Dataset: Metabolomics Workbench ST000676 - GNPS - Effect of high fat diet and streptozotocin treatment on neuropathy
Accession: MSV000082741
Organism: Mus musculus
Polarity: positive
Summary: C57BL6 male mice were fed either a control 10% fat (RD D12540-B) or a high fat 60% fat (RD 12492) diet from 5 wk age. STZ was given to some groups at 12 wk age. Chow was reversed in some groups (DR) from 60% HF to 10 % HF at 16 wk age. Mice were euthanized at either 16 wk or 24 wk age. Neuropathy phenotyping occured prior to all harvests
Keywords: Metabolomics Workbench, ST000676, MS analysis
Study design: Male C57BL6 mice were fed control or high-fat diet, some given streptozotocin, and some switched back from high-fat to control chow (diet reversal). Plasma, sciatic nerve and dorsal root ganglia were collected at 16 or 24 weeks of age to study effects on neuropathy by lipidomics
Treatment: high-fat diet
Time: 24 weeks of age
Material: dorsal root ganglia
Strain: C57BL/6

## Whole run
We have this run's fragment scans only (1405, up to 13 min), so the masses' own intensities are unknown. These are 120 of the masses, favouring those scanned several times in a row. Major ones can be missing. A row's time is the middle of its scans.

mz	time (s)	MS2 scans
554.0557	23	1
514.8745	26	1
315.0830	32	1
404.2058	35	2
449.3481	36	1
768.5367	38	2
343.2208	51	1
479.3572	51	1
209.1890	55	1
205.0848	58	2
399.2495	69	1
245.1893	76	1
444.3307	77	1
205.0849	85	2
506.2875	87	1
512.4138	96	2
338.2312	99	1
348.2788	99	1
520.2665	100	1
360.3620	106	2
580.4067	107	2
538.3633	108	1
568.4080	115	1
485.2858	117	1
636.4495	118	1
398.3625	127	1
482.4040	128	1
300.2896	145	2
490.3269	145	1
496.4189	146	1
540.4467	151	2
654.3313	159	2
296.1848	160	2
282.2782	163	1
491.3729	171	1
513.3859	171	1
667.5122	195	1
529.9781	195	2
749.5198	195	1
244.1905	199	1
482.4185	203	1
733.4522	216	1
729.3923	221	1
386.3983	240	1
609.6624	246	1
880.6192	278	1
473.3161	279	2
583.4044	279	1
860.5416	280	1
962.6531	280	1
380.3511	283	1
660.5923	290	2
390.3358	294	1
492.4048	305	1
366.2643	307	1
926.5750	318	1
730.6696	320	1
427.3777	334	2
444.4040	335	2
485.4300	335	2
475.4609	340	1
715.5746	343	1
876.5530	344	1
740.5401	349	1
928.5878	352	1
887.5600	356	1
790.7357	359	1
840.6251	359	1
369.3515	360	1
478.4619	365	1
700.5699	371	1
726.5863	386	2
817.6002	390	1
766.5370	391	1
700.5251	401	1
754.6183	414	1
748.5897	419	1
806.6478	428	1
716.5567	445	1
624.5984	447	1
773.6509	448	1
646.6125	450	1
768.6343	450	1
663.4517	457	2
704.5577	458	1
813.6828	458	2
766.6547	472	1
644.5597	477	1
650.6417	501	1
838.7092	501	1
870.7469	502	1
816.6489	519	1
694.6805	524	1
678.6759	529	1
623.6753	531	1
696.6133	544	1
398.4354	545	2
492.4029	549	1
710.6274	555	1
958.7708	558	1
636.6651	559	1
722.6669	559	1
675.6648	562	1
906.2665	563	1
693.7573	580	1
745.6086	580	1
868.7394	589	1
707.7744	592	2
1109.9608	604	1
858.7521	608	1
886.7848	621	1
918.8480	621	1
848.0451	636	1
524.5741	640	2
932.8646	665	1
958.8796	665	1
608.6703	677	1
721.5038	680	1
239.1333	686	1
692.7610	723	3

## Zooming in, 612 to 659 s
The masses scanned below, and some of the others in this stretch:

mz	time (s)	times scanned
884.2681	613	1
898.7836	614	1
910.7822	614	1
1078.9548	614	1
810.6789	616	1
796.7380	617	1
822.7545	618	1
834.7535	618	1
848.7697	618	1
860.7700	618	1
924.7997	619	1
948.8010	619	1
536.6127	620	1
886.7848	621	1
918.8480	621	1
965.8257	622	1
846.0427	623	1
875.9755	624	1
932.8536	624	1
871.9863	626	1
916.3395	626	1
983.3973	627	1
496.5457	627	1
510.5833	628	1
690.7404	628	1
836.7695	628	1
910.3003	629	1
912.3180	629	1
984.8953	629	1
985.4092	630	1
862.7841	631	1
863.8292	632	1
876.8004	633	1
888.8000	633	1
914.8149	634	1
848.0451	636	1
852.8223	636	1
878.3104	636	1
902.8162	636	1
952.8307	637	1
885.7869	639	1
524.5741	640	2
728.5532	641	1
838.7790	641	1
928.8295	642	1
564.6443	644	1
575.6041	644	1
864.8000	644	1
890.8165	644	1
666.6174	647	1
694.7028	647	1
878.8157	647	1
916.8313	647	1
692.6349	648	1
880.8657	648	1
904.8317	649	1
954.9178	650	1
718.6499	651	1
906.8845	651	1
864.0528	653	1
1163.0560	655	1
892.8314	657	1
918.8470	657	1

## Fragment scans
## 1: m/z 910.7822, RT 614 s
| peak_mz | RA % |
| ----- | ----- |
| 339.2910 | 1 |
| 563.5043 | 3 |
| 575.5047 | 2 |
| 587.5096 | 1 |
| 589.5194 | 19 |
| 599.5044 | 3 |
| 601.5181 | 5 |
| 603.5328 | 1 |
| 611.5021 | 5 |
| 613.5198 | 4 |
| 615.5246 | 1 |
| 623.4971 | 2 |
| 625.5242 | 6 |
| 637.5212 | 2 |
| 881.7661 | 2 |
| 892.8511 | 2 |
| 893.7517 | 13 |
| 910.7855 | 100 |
Composition C58H104NO6+; not identified further. Likely class: Glycerolipids.
Fragment ions: 910.7855 C58H104NO6+ (precursor) | 637.5212 C42H69O4+ | 613.5198 C40H69O4+ | 611.5021 C40H67O4+ | 603.5328 C39H71O4+ | 601.5181 C39H69O4+ | 599.5044 C39H67O4+ | 589.5194 C38H69O4+ | 575.5047 C37H67O4+ | 563.5043 C36H67O4+

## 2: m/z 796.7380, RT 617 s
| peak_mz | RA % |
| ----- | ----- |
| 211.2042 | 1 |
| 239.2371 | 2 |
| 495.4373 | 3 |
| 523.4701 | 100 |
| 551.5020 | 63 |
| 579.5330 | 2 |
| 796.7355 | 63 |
[M+NH4]+ of TG 46:0, C49H94O6 (rule-based lipid annotation).
Fragment ions: 796.7355 C49H98NO6+ (precursor) | 551.5020 C35H67O4+ | 523.4701 C33H63O4+

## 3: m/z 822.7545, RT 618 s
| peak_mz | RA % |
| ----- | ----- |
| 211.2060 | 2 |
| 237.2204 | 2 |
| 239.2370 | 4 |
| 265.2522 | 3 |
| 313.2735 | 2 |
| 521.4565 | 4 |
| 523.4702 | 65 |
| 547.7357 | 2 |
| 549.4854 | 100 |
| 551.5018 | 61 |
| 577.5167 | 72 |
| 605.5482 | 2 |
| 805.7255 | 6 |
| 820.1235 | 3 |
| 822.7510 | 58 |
Level 3: TG 48:1 | C51H96O6 | [M+NH4]+.
Fragment ions: 822.7510 C51H100NO6+ (precursor) | 805.7255 C51H97O6+ loss of NH3 | 577.5167 C37H69O4+ | 551.5018 C35H67O4+ | 549.4854 C35H65O4+ | 523.4702 C33H63O4+ | 239.2370 C16H31O+

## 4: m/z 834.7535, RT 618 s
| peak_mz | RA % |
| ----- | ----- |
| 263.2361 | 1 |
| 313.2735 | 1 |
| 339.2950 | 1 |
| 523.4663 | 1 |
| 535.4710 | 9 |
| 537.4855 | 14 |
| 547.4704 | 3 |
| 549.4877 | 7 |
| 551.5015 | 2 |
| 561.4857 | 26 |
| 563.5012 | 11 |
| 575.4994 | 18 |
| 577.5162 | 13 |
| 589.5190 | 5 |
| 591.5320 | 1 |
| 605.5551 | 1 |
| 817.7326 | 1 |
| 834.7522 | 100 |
triacylglycerol; TG 49:2; C52H96O6; [M+NH4]+.
Fragment ions: 834.7522 C52H100NO6+ (precursor) | 591.5320 C38H71O4+ | 589.5190 C38H69O4+ | 577.5162 C37H69O4+ | 575.4994 C37H67O4+ | 563.5012 C36H67O4+ | 561.4857 C36H65O4+ | 551.5015 C35H67O4+ | 549.4877 C35H65O4+ | 547.4704 C35H63O4+ | 537.4855 C34H65O4+ | 535.4710 C34H63O4+

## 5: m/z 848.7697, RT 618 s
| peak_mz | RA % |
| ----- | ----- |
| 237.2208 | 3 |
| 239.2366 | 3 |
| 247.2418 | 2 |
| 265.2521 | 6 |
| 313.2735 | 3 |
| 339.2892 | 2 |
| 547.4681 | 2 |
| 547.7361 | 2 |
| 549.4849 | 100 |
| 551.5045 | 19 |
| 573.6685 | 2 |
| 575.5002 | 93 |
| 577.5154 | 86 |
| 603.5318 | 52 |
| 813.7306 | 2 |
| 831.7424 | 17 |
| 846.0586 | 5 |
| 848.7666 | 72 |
[M+NH4]+ of TG 50:2, C53H98O6 (rule-based lipid annotation).
Fragment ions: 848.7666 C53H102NO6+ (precursor) | 831.7424 C53H99O6+ loss of NH3 | 603.5318 C39H71O4+ | 577.5154 C37H69O4+ | 575.5002 C37H67O4+ | 551.5045 C35H67O4+ | 549.4849 C35H65O4+ | 265.2521 C18H33O+

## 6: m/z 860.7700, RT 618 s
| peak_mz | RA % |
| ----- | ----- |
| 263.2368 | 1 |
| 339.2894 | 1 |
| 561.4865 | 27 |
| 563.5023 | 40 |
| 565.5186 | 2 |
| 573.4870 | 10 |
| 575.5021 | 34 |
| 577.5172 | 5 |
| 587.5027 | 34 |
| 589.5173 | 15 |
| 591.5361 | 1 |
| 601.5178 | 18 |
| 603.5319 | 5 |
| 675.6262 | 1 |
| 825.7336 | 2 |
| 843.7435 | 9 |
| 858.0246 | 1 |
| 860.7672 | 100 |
triacylglycerol; TG 51:3; C54H98O6; [M+NH4]+.
Fragment ions: 860.7672 C54H102NO6+ (precursor) | 843.7435 C54H99O6+ loss of NH3 | 603.5319 C39H71O4+ | 601.5178 C39H69O4+ | 589.5173 C38H69O4+ | 587.5027 C38H67O4+ | 577.5172 C37H69O4+ | 575.5021 C37H67O4+ | 573.4870 C37H65O4+ | 565.5186 C36H69O4+ | 563.5023 C36H67O4+ | 561.4865 C36H65O4+

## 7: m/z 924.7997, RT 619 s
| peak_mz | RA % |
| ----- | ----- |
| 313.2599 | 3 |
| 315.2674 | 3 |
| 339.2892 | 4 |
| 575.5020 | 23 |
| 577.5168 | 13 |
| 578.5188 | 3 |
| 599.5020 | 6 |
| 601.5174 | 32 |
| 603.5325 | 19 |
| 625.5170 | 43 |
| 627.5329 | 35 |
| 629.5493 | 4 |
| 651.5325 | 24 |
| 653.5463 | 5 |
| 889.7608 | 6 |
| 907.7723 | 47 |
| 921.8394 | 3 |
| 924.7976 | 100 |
[M+NH4]+ of TG 56:6, C59H102O6 (rule-based lipid annotation).
Fragment ions: 924.7976 C59H106NO6+ (precursor) | 907.7723 C59H103O6+ loss of NH3 | 889.7608 C59H101O5+ loss of H2O + NH3 | 653.5463 C43H73O4+ | 651.5325 C43H71O4+ | 629.5493 C41H73O4+ | 627.5329 C41H71O4+ | 625.5170 C41H69O4+ | 603.5325 C39H71O4+ | 601.5174 C39H69O4+ | 599.5020 C39H67O4+ | 577.5168 C37H69O4+ | 575.5020 C37H67O4+ | 339.2892 C21H39O3+ | 315.2674 C22H35O+

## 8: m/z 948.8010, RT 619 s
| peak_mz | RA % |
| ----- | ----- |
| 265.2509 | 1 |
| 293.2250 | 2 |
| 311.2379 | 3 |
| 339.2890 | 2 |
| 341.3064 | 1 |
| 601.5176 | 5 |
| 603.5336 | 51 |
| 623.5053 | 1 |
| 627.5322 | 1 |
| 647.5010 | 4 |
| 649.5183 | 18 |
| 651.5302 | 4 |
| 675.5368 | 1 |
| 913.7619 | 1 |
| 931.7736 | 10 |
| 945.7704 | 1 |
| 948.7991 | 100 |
triacylglycerol; TG 58:8; C61H102O6; [M+NH4]+.
Fragment ions: 948.7991 C61H106NO6+ (precursor) | 931.7736 C61H103O6+ loss of NH3 | 651.5302 C43H71O4+ | 649.5183 C43H69O4+ | 647.5010 C43H67O4+ | 603.5336 C39H71O4+ | 601.5176 C39H69O4+ | 311.2379 C22H31O+

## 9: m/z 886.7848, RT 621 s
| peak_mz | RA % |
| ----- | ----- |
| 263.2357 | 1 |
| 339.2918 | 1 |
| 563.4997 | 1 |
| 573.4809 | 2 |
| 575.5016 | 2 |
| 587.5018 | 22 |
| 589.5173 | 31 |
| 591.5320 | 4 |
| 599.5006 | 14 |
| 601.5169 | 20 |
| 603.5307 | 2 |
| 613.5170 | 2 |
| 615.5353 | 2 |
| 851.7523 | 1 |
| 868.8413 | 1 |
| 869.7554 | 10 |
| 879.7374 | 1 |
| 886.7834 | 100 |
[M+NH4]+ of TG 53:4, C56H100O6 (rule-based lipid annotation).
Fragment ions: 886.7834 C56H104NO6+ (precursor) | 869.7554 C56H101O6+ loss of NH3 | 851.7523 C56H99O5+ loss of H2O + NH3 | 615.5353 C40H71O4+ | 613.5170 C40H69O4+ | 603.5307 C39H71O4+ | 601.5169 C39H69O4+ | 599.5006 C39H67O4+ | 591.5320 C38H71O4+ | 589.5173 C38H69O4+ | 587.5018 C38H67O4+ | 575.5016 C37H67O4+

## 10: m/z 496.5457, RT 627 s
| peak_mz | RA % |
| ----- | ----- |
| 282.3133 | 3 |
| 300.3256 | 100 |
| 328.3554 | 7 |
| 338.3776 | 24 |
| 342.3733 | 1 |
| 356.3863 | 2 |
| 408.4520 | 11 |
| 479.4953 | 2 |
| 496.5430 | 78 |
Composition C33H70NO+; not identified further.
Fragment ions: 496.5430 C33H70NO+ (precursor) | 338.3776 C23H48N+ | 328.3554 C21H46NO+ | 300.3256 C19H42NO+

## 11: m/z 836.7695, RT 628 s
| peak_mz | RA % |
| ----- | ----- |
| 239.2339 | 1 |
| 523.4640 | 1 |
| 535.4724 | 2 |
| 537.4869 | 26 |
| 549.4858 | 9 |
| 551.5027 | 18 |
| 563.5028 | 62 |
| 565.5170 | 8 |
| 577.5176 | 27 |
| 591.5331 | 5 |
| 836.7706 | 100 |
Level 3: TG 49:1 | C52H98O6 | [M+NH4]+.
Fragment ions: 836.7706 C52H102NO6+ (precursor) | 591.5331 C38H71O4+ | 577.5176 C37H69O4+ | 565.5170 C36H69O4+ | 563.5028 C36H67O4+ | 551.5027 C35H67O4+ | 549.4858 C35H65O4+ | 537.4869 C34H65O4+

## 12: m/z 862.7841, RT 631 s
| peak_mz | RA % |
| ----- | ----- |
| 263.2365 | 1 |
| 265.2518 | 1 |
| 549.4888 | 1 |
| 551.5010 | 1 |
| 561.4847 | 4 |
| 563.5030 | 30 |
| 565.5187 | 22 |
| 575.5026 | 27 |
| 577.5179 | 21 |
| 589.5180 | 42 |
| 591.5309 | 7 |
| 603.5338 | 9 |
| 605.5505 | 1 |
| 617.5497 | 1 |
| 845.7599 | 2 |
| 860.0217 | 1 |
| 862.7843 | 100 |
Lipid: TG 51:2 (C54H100O6, [M+NH4]+).
Fragment ions: 862.7843 C54H104NO6+ (precursor) | 845.7599 C54H101O6+ loss of NH3 | 603.5338 C39H71O4+ | 591.5309 C38H71O4+ | 589.5180 C38H69O4+ | 577.5179 C37H69O4+ | 575.5026 C37H67O4+ | 565.5187 C36H69O4+ | 563.5030 C36H67O4+ | 561.4847 C36H65O4+

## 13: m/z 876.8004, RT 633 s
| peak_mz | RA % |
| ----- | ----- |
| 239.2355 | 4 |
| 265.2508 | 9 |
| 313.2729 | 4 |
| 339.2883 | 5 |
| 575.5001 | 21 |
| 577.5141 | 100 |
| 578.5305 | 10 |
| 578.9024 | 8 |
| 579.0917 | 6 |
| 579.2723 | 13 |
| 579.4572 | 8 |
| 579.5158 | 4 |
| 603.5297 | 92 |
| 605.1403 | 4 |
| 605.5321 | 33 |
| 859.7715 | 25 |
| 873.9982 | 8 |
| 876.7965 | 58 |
triacylglycerol; TG 52:2; C55H102O6; [M+NH4]+.
Fragment ions: 876.7965 C55H106NO6+ (precursor) | 859.7715 C55H103O6+ loss of NH3 | 575.5001 C37H67O4+ | 339.2883 C21H39O3+ | 265.2508 C18H33O+

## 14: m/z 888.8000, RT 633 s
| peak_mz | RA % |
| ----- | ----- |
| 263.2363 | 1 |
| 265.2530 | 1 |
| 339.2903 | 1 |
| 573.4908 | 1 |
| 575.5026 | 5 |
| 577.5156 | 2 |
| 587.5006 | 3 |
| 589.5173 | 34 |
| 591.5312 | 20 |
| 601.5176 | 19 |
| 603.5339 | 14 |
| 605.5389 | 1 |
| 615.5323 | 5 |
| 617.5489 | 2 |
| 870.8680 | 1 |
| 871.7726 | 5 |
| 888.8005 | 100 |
triacylglycerol; TG 53:3; C56H102O6; [M+NH4]+.
Fragment ions: 888.8005 C56H106NO6+ (precursor) | 871.7726 C56H103O6+ loss of NH3 | 617.5489 C40H73O4+ | 615.5323 C40H71O4+ | 603.5339 C39H71O4+ | 601.5176 C39H69O4+ | 591.5312 C38H71O4+ | 589.5173 C38H69O4+ | 587.5006 C38H67O4+ | 577.5156 C37H69O4+ | 575.5026 C37H67O4+

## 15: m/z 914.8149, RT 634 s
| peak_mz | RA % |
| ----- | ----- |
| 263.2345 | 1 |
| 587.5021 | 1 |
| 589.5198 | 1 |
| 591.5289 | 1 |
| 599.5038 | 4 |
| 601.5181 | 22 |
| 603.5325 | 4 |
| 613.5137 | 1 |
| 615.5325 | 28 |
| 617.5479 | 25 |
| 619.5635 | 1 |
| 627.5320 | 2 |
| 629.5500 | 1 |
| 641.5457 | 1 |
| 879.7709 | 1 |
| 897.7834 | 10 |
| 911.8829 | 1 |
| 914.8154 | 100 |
[M+NH4]+ of TG 55:4, C58H104O6 (rule-based lipid annotation).
Fragment ions: 914.8154 C58H108NO6+ (precursor) | 627.5320 C41H71O4+ | 617.5479 C40H73O4+ | 615.5325 C40H71O4+ | 603.5325 C39H71O4+ | 601.5181 C39H69O4+ | 599.5038 C39H67O4+ | 589.5198 C38H69O4+

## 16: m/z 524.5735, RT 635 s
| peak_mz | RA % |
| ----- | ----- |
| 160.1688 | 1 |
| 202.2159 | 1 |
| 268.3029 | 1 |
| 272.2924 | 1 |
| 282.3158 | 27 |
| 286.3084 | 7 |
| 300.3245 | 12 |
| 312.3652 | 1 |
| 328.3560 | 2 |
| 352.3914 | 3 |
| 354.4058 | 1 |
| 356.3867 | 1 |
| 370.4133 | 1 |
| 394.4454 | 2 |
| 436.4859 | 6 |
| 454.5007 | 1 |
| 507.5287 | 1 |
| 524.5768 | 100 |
Ion C35H74NO+, likely [M]+ of C35H74NO; structure open. Likely class: Organonitrogen compounds.
Fragment ions: 524.5768 C35H74NO+ (precursor) | 436.4859 C30H62N+ loss of C5H12O | 352.3914 C24H50N+ | 328.3560 C21H46NO+ | 300.3245 C19H42NO+ | 286.3084 C18H40NO+ | 282.3158 C19H40N+

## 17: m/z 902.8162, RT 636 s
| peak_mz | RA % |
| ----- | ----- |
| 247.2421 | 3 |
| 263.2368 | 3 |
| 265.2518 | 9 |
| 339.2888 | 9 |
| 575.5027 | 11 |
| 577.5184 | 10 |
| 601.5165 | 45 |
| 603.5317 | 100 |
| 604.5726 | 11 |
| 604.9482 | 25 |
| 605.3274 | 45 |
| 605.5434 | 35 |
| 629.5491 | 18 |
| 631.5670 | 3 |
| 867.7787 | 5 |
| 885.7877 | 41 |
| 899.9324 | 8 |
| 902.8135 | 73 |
Level 3: TG 54:3 | C57H104O6 | [M+NH4]+.
Fragment ions: 902.8135 C57H108NO6+ (precursor) | 885.7877 C57H105O6+ loss of NH3 | 867.7787 C57H103O5+ loss of H2O + NH3 | 629.5491 C41H73O4+ | 603.5317 C39H71O4+ | 601.5165 C39H69O4+ | 577.5184 C37H69O4+ | 575.5027 C37H67O4+ | 339.2888 C21H39O3+ | 265.2518 C18H33O+

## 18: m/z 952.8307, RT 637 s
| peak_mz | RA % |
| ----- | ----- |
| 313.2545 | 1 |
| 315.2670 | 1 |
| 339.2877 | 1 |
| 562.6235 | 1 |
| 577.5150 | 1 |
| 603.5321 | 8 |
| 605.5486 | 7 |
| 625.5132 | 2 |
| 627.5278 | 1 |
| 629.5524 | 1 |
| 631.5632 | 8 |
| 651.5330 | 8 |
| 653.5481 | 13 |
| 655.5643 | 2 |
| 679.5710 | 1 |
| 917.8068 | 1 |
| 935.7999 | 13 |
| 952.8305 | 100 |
Level 3: TG 58:6 | C61H106O6 | [M+NH4]+.
Fragment ions: 952.8305 C61H110NO6+ (precursor) | 935.7999 C61H107O6+ loss of NH3 | 655.5643 C43H75O4+ | 653.5481 C43H73O4+ | 651.5330 C43H71O4+ | 631.5632 C41H75O4+ | 629.5524 C41H73O4+ | 605.5486 C39H73O4+ | 603.5321 C39H71O4+ | 577.5150 C37H69O4+ | 339.2877 C21H39O3+ | 315.2670 C22H35O+

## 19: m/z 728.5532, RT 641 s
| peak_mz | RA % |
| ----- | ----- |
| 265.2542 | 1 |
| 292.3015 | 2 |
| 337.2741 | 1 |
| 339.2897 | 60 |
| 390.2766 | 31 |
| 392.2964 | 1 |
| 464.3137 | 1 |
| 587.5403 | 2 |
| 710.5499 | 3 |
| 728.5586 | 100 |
Ion C41H79NO7P+, likely [M+H]+ of C41H78NO7P; structure open. Likely class: Glycerophospholipids.
Fragment ions: 728.5586 C41H79NO7P+ (precursor) | 710.5499 C41H77NO6P+ loss of H2O | 339.2897 C21H39O3+

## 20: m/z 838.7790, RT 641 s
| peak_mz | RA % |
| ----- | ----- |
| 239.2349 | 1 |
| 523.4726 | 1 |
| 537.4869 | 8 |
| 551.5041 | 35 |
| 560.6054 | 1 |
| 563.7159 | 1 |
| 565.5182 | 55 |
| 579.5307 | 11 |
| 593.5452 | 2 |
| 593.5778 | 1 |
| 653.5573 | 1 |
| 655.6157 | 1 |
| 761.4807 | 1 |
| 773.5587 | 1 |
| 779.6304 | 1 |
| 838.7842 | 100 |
Ion C52H104NO6+, likely [M+NH4]+ of C52H100O6; structure open. Likely class: Glycerolipids.
Fragment ions: 838.7842 C52H104NO6+ (precursor) | 579.5307 C37H71O4+ | 565.5182 C36H69O4+ | 551.5041 C35H67O4+ | 537.4869 C34H65O4+

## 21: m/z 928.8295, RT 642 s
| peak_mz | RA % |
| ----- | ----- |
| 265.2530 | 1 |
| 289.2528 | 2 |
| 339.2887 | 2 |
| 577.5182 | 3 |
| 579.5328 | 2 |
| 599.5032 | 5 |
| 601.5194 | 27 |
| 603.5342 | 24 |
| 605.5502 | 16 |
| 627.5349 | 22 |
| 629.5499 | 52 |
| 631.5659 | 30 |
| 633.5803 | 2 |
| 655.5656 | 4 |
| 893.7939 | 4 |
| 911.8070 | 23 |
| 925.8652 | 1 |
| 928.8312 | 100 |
triacylglycerol; TG 56:4; C59H106O6; [M+NH4]+.
Fragment ions: 928.8312 C59H110NO6+ (precursor) | 911.8070 C59H107O6+ loss of NH3 | 893.7939 C59H105O5+ loss of H2O + NH3 | 655.5656 C43H75O4+ | 631.5659 C41H75O4+ | 629.5499 C41H73O4+ | 627.5349 C41H71O4+ | 605.5502 C39H73O4+ | 603.5342 C39H71O4+ | 601.5194 C39H69O4+ | 599.5032 C39H67O4+ | 577.5182 C37H69O4+

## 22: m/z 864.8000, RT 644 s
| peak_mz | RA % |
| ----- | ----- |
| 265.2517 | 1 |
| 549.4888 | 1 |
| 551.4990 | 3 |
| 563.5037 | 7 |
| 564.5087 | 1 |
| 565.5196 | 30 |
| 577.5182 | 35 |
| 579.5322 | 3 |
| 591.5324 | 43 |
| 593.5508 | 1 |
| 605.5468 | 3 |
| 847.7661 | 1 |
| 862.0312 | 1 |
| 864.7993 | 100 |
Level 3: TG 51:1 | C54H102O6 | [M+NH4]+.
Fragment ions: 864.7993 C54H106NO6+ (precursor) | 605.5468 C39H73O4+ | 591.5324 C38H71O4+ | 579.5322 C37H71O4+ | 577.5182 C37H69O4+ | 565.5196 C36H69O4+ | 563.5037 C36H67O4+

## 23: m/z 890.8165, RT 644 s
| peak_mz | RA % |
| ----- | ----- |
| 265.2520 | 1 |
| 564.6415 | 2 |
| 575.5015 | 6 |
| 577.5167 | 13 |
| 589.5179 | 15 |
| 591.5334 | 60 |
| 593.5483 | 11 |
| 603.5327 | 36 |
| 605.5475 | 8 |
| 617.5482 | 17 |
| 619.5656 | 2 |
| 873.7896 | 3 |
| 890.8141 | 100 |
Lipid: TG 53:2 (C56H104O6, [M+NH4]+). Only the total of carbons and double bonds is known.
Fragment ions: 890.8141 C56H108NO6+ (precursor) | 873.7896 C56H105O6+ loss of NH3 | 617.5482 C40H73O4+ | 605.5475 C39H73O4+ | 603.5327 C39H71O4+ | 593.5483 C38H73O4+ | 591.5334 C38H71O4+ | 589.5179 C38H69O4+ | 577.5167 C37H69O4+ | 575.5015 C37H67O4+

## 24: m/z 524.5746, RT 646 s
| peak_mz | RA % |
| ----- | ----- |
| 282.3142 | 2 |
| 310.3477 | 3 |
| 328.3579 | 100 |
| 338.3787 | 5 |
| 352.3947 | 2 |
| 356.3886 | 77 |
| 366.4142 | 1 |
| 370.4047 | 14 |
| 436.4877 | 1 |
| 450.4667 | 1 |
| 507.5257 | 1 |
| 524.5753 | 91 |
Composition C35H74NO+; not identified further. Likely class: Organonitrogen compounds.
Fragment ions: 524.5753 C35H74NO+ (precursor) | 370.4047 C24H52NO+ | 356.3886 C23H50NO+ | 338.3787 C23H48N+ | 328.3579 C21H46NO+

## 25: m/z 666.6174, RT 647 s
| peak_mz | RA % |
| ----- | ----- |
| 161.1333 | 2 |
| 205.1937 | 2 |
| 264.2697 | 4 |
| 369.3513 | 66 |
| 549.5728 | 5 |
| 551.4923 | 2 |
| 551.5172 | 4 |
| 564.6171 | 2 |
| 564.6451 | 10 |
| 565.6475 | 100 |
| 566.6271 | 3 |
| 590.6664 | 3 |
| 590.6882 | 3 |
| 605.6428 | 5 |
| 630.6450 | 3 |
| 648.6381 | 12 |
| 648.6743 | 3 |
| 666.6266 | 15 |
Lipid: CE 18:2 (C45H76O2, [M+NH4]+).
Fragment ions: 369.3513 C27H45+ | 264.2697 C18H34N+

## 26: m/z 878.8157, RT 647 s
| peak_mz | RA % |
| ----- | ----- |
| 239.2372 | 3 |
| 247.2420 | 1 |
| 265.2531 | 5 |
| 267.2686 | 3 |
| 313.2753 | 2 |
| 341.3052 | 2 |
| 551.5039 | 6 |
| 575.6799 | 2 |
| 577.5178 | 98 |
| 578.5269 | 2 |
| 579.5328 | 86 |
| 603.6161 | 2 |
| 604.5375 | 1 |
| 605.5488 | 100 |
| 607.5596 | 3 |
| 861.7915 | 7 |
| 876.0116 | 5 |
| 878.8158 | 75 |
Lipid: TG 52:1 (C55H104O6, [M+NH4]+). Only the total of carbons and double bonds is known.
Fragment ions: 878.8158 C55H108NO6+ (precursor) | 861.7915 C55H105O6+ loss of NH3 | 605.5488 C39H73O4+ | 579.5328 C37H71O4+ | 577.5178 C37H69O4+ | 551.5039 C35H67O4+ | 265.2531 C18H33O+

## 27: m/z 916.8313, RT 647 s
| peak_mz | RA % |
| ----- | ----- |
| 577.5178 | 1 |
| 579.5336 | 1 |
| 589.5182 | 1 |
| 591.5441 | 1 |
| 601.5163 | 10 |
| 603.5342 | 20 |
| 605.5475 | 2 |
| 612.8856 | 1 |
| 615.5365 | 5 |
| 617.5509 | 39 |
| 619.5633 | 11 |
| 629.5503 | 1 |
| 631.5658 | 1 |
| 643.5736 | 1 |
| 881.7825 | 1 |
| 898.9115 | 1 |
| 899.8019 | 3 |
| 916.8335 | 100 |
Lipid: TG 55:3 (C58H106O6, [M+NH4]+).
Fragment ions: 916.8335 C58H110NO6+ (precursor) | 899.8019 C58H107O6+ loss of NH3 | 619.5633 C40H75O4+ | 617.5509 C40H73O4+ | 615.5365 C40H71O4+ | 605.5475 C39H73O4+ | 603.5342 C39H71O4+ | 601.5163 C39H69O4+

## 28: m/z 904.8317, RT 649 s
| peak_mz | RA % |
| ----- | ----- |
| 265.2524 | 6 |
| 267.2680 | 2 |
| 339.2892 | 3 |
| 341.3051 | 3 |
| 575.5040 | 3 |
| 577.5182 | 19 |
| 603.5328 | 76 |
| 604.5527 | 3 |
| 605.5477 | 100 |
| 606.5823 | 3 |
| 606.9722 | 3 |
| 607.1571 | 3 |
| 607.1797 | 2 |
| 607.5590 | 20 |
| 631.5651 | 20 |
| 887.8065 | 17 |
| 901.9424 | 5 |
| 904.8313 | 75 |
Level 3: TG 54:2 | C57H106O6 | [M+NH4]+.
Fragment ions: 904.8313 C57H110NO6+ (precursor) | 887.8065 C57H107O6+ loss of NH3 | 631.5651 C41H75O4+ | 605.5477 C39H73O4+ | 603.5328 C39H71O4+ | 577.5182 C37H69O4+ | 265.2524 C18H33O+

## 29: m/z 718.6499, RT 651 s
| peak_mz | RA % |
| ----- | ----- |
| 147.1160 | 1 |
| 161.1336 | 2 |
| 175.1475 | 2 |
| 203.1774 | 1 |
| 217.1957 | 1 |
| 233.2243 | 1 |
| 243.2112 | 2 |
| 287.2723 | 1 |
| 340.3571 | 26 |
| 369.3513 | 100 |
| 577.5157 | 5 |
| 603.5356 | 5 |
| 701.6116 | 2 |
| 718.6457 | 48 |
Composition C49H84NO2+; not identified further. Likely class: Steroids and steroid derivatives.
Fragment ions: 718.6457 C49H84NO2+ (precursor) | 369.3513 C27H45+ | 340.3571 C22H46NO+

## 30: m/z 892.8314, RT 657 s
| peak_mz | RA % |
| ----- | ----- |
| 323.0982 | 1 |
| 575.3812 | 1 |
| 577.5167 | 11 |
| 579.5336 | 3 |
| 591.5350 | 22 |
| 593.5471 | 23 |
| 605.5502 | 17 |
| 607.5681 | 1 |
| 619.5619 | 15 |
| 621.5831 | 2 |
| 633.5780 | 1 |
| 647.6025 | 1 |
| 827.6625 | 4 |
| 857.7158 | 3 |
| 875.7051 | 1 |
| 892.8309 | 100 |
Level 3: TG 53:1 | C56H106O6 | [M+NH4]+. Sum composition; the individual chains are not resolved.
Fragment ions: 892.8309 C56H110NO6+ (precursor) | 621.5831 C40H77O4+ | 619.5619 C40H75O4+ | 607.5681 C39H75O4+ | 605.5502 C39H73O4+ | 593.5471 C38H73O4+ | 591.5350 C38H71O4+ | 579.5336 C37H71O4+ | 577.5167 C37H69O4+

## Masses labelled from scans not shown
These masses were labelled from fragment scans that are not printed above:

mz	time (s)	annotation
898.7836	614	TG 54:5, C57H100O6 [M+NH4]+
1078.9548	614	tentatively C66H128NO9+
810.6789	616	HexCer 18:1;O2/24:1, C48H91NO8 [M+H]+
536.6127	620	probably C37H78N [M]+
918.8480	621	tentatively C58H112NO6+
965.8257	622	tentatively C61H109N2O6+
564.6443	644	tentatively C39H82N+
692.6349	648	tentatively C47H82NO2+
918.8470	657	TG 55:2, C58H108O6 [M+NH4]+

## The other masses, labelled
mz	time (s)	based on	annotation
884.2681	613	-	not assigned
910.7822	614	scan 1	C58H104NO6+
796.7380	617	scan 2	TG 46:0, C49H94O6 [M+NH4]+
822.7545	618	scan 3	TG 48:1, C51H96O6 [M+NH4]+
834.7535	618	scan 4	TG 49:2, C52H96O6 [M+NH4]+
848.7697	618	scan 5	TG 50:2, C53H98O6 [M+NH4]+
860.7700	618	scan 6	TG 51:3, C54H98O6 [M+NH4]+
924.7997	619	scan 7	TG 56:6, C59H102O6 [M+NH4]+
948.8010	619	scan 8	TG 58:8, C61H102O6 [M+NH4]+
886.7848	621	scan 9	TG 53:4, C56H100O6 [M+NH4]+
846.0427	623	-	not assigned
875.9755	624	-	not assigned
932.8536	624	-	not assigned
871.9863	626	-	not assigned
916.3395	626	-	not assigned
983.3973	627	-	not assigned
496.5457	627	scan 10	C33H70NO+
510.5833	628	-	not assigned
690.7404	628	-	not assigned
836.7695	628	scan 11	TG 49:1, C52H98O6 [M+NH4]+
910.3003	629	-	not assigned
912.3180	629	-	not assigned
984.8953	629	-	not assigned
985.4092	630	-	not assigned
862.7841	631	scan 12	TG 51:2, C54H100O6 [M+NH4]+
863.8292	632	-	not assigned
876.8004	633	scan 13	TG 52:2, C55H102O6 [M+NH4]+
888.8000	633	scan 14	TG 53:3, C56H102O6 [M+NH4]+
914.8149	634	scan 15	TG 55:4, C58H104O6 [M+NH4]+
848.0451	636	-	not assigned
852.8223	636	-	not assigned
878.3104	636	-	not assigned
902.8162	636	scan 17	TG 54:3, C57H104O6 [M+NH4]+
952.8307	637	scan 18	TG 58:6, C61H106O6 [M+NH4]+
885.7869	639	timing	probably [M+H]+ of the molecule that gives 902.8162 (TG 54:3)
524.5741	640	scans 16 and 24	probably C35H74NO [M]+
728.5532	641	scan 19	probably C41H78NO7P [M+H]+
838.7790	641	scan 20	probably C52H100O6 [M+NH4]+
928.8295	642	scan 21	TG 56:4, C59H106O6 [M+NH4]+
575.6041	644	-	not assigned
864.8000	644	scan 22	TG 51:1, C54H102O6 [M+NH4]+
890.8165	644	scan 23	TG 53:2, C56H104O6 [M+NH4]+
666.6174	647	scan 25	CE 18:2, C45H76O2 [M+NH4]+
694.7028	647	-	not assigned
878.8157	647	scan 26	TG 52:1, C55H104O6 [M+NH4]+
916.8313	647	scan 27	TG 55:3, C58H106O6 [M+NH4]+
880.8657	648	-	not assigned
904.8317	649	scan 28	TG 54:2, C57H106O6 [M+NH4]+
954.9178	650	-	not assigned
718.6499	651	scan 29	C49H84NO2+
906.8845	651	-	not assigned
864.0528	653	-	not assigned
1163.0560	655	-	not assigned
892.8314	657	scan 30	TG 53:1, C56H106O6 [M+NH4]+

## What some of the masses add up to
- At 636 s, 2 masses probably come from one molecule, TG 54:3 (C57H104O6): 902.8162 [M+NH4]+ and 885.7869 [M+H]+.